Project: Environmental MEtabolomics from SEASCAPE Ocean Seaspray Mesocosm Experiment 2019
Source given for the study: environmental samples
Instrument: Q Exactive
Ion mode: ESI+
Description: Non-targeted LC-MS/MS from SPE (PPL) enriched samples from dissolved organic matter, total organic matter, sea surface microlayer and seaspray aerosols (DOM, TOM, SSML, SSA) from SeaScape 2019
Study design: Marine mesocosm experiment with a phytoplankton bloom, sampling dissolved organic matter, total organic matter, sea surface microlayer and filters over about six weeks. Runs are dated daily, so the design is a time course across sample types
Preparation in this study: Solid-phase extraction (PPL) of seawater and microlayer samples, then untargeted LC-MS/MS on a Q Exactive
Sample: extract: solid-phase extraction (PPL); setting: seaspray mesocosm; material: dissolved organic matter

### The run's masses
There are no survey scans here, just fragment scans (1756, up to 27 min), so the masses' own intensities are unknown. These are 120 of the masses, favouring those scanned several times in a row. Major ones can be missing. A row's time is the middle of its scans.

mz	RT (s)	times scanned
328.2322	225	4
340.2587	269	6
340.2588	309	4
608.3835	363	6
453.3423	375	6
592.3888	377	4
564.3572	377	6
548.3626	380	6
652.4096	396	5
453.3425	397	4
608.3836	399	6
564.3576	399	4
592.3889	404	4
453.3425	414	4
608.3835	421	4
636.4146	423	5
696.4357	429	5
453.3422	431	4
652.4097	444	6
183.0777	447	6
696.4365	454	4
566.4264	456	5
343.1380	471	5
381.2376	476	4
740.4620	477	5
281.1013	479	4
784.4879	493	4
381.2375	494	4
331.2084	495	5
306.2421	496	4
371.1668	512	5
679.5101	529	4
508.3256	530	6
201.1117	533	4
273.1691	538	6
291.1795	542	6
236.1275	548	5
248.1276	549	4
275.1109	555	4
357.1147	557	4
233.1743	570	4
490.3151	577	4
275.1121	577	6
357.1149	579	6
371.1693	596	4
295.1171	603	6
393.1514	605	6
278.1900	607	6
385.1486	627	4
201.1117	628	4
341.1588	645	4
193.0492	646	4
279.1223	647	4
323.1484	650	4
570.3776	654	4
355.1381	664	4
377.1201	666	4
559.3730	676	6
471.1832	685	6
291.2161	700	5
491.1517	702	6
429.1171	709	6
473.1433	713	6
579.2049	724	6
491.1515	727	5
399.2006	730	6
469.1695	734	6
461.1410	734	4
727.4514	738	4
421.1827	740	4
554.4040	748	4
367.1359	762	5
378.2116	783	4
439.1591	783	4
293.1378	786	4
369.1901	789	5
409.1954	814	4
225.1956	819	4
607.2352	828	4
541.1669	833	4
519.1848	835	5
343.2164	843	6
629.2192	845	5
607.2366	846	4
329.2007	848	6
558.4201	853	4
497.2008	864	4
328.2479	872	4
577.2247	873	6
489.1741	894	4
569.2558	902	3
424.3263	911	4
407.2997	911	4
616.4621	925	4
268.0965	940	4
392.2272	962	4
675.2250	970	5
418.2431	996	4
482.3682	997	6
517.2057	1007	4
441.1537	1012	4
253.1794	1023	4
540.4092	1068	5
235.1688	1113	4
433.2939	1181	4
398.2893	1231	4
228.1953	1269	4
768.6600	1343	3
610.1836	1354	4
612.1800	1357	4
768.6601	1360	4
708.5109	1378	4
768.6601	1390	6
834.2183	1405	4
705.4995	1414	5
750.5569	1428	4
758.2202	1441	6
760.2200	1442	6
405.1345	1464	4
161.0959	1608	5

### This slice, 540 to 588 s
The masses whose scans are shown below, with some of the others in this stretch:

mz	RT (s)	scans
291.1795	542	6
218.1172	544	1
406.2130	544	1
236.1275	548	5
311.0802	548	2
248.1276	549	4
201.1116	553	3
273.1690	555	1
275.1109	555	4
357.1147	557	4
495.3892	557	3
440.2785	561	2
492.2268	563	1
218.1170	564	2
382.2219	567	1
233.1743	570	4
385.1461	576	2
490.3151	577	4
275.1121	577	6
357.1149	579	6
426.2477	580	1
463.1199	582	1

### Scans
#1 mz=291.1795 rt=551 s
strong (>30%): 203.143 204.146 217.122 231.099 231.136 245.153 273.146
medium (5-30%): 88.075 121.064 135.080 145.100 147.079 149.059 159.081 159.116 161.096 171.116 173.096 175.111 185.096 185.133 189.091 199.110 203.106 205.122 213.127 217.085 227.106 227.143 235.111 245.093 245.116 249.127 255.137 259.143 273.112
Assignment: The ion is C14H27O6+. This ion alone may not settle the call.

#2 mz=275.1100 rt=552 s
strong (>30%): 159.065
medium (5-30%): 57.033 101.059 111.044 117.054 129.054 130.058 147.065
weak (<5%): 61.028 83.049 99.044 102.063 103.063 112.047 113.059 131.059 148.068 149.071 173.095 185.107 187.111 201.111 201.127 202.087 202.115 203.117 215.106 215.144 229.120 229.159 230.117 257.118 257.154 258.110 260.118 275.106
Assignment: Small ions: 147.065 C6H11O4+, 117.054 C5H9O3+, 111.044 C6H7O2+, 101.059 C5H9O2+, 57.033 C3H5O+. Ranked ion formulas (unconfirmed): C10H20NaO7+, score 0.09.

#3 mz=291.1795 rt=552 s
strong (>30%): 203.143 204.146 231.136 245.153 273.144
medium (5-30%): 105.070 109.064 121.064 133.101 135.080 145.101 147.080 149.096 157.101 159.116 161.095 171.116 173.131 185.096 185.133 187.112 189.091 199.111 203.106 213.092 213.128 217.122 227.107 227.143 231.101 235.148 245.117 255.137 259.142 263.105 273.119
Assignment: Ion formula probably C14H27O6+. This ion alone may not settle the call.

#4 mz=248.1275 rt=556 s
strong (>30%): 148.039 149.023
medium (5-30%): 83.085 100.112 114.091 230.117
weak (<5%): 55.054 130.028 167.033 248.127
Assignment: [M+H]+ of C14H17NO3, probably 2-(cyclohexylcarbamoyl)benzoic acid, O=C(O)c1ccccc1C(=O)NC1CCCCC1. Estimated probability 0.76.
Fragment ions:
  83.085 C6H11+ (piece *C1CCCCC1)
  100.112 C6H14N+ (piece *NC1CCCCC1)
  114.091 C6H12NO+
  148.039 C8H6NO2+
  149.023 C8H5O3+ (piece *C(=O)c1ccccc1C(=O)O)
  230.117 C14H16NO2+ (loss of H2O)
  248.127 C14H18NO3+ precursor
Possible structures for C14H17NO3 [M+H]+ (probability):
  2-(cyclohexylcarbamoyl)benzoic acid, O=C(O)c1ccccc1C(=O)NC1CCCCC1: 0.76
  other: 0.24

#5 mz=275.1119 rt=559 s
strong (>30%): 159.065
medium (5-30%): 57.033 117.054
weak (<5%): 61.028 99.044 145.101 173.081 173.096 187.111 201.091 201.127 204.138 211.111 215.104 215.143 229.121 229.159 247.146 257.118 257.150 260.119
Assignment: Ion formula probably C12H19O7+. Estimated probability 0.57.
Fragment ions:
  57.033 C3H5O+
  117.054 C5H9O3+
  159.065 C7H11O4+
Possible structures for C12H18O7 [M+H]+ (probability):
  2,3-diacetyloxypropyl 4-oxopentanoate, CC(=O)CCC(=O)OCC(COC(C)=O)OC(C)=O: 0.09
  CC(=O)CCC(=O)OC(COC(C)=O)COC(C)=O (in silico): 0.08
  other: 0.83

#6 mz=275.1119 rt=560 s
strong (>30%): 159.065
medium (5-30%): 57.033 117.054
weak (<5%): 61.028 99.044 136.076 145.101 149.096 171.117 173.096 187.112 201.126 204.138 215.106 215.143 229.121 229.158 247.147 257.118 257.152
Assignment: Ion formula probably C12H19O7+. Estimated probability 0.57.
Fragment ions:
  57.033 C3H5O+
  117.054 C5H9O3+
  159.065 C7H11O4+
Possible structures for C12H18O7 [M+H]+ (probability):
  2,3-diacetyloxypropyl 4-oxopentanoate, CC(=O)CCC(=O)OCC(COC(C)=O)OC(C)=O: 0.09
  CC(=O)CCC(=O)OC(COC(C)=O)COC(C)=O (in silico): 0.08
  other: 0.83

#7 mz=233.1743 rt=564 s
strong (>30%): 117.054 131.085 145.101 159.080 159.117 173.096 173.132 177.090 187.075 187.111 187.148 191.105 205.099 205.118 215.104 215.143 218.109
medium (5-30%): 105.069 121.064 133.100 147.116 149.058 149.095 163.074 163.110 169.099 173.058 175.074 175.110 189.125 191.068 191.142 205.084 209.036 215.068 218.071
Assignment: Small ions: 117.054 C5H9O3+.

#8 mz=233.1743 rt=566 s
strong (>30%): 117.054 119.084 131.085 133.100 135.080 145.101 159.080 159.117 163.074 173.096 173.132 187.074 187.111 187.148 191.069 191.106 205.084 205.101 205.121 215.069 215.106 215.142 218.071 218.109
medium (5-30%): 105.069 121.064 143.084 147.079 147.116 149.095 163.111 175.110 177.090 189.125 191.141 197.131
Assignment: Small ions: 117.054 C5H9O3+.

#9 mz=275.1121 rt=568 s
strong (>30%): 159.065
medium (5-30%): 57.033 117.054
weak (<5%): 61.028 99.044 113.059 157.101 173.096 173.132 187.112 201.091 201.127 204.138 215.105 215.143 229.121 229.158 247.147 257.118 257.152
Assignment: Ion formula probably C12H19O7+. Estimated probability 0.57.
Fragment ions:
  57.033 C3H5O+
  117.054 C5H9O3+
  159.065 C7H11O4+
Possible structures for C12H18O7 [M+H]+ (probability):
  2,3-diacetyloxypropyl 4-oxopentanoate, CC(=O)CCC(=O)OCC(COC(C)=O)OC(C)=O: 0.09
  CC(=O)CCC(=O)OC(COC(C)=O)COC(C)=O (in silico): 0.08
  other: 0.83

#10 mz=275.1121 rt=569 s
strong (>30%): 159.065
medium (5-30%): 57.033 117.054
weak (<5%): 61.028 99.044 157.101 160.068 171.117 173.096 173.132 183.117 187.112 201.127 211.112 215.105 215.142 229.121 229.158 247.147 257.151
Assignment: Ion formula probably C12H19O7+. Estimated probability 0.57.
Fragment ions:
  57.033 C3H5O+
  117.054 C5H9O3+
  159.065 C7H11O4+
Possible structures for C12H18O7 [M+H]+ (probability):
  2,3-diacetyloxypropyl 4-oxopentanoate, CC(=O)CCC(=O)OCC(COC(C)=O)OC(C)=O: 0.09
  CC(=O)CCC(=O)OC(COC(C)=O)COC(C)=O (in silico): 0.08
  other: 0.83

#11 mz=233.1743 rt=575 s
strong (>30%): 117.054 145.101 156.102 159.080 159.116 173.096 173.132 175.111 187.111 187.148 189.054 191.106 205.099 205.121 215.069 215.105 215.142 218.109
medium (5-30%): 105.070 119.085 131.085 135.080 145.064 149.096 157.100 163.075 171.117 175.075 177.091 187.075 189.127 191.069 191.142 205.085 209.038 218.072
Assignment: Small ions: 117.054 C5H9O3+.

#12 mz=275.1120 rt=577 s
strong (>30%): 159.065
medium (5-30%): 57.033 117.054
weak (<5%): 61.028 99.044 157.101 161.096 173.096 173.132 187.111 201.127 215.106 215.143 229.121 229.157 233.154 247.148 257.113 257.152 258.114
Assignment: Ion formula probably C12H19O7+. Estimated probability 0.57.
Fragment ions:
  57.033 C3H5O+
  117.054 C5H9O3+
  159.065 C7H11O4+
Possible structures for C12H18O7 [M+H]+ (probability):
  2,3-diacetyloxypropyl 4-oxopentanoate, CC(=O)CCC(=O)OCC(COC(C)=O)OC(C)=O: 0.09
  CC(=O)CCC(=O)OC(COC(C)=O)COC(C)=O (in silico): 0.08
  other: 0.83

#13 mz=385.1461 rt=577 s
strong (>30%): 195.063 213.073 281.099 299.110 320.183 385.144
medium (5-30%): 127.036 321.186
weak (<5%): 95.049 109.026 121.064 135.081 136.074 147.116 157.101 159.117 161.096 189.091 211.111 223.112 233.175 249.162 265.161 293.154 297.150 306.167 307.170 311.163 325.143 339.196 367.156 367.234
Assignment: [M+Na]+ of C16H26O9, probably CC(O)CC(=O)OC(C)CC(=O)OC(C)CC(=O)OC(C)CC(=O)O. Estimated probability 0.77.
Fragment ions:
  127.036 C4H8NaO3+
  195.063 C8H12NaO4+
  213.073 C8H14NaO5+
  281.099 C12H18NaO6+
  299.110 C12H20NaO7+ (loss of C4H6O2)
  385.144 C16H26NaO9+ precursor
Possible structures for C16H26O9 [M+Na]+ (probability):
  CC(O)CC(=O)OC(C)CC(=O)OC(C)CC(=O)OC(C)CC(=O)O: 0.77
  other: 0.23

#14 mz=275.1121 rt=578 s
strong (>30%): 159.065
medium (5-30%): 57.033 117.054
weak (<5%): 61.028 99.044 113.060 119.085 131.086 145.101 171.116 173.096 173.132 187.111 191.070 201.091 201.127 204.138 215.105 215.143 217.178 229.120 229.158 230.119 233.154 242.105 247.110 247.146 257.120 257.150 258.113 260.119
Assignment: Ion formula probably C12H19O7+. Estimated probability 0.57.
Fragment ions:
  57.033 C3H5O+
  117.054 C5H9O3+
  159.065 C7H11O4+
Possible structures for C12H18O7 [M+H]+ (probability):
  2,3-diacetyloxypropyl 4-oxopentanoate, CC(=O)CCC(=O)OCC(COC(C)=O)OC(C)=O: 0.09
  CC(=O)CCC(=O)OC(COC(C)=O)COC(C)=O (in silico): 0.08
  other: 0.83

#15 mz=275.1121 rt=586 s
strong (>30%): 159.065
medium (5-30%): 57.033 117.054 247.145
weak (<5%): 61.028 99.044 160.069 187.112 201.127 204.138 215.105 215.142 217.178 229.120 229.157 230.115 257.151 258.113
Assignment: Ion formula probably C12H19O7+. Estimated probability 0.57.
Fragment ions:
  57.033 C3H5O+
  117.054 C5H9O3+
  159.065 C7H11O4+
Possible structures for C12H18O7 [M+H]+ (probability):
  2,3-diacetyloxypropyl 4-oxopentanoate, CC(=O)CCC(=O)OCC(COC(C)=O)OC(C)=O: 0.09
  CC(=O)CCC(=O)OC(COC(C)=O)COC(C)=O (in silico): 0.08
  other: 0.83

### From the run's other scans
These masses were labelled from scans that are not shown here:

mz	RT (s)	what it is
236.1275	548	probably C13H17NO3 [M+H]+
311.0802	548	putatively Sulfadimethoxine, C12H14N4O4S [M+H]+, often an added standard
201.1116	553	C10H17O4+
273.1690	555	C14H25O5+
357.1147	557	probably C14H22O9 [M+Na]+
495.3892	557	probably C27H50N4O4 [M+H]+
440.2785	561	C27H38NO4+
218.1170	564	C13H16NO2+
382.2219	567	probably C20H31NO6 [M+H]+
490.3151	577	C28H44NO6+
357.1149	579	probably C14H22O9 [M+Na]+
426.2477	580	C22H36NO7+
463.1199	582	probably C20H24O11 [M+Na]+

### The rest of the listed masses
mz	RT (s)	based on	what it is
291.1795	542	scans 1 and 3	probably C14H27O6+
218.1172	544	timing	probably [M+H-H2O]+ of the molecule that gives 236.1275 (C13H17NO3)
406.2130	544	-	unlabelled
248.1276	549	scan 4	likely 2-(cyclohexylcarbamoyl)benzoic acid, C14H17NO3 [M+H]+
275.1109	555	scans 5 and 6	tentatively C12H19O7+
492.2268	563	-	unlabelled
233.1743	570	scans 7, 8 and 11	unlabelled
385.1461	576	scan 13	likely CC(O)CC(=O)OC(C)CC(=O)OC(C)CC(=O)OC(C)CC(=O)O, C16H26O9 [M+Na]+
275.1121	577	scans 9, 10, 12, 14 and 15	tentatively C12H19O7+

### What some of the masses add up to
- At 548 s, 2 masses probably come from one molecule, C13H17NO3: 236.1275 [M+H]+ and 218.1172 [M+H-H2O]+.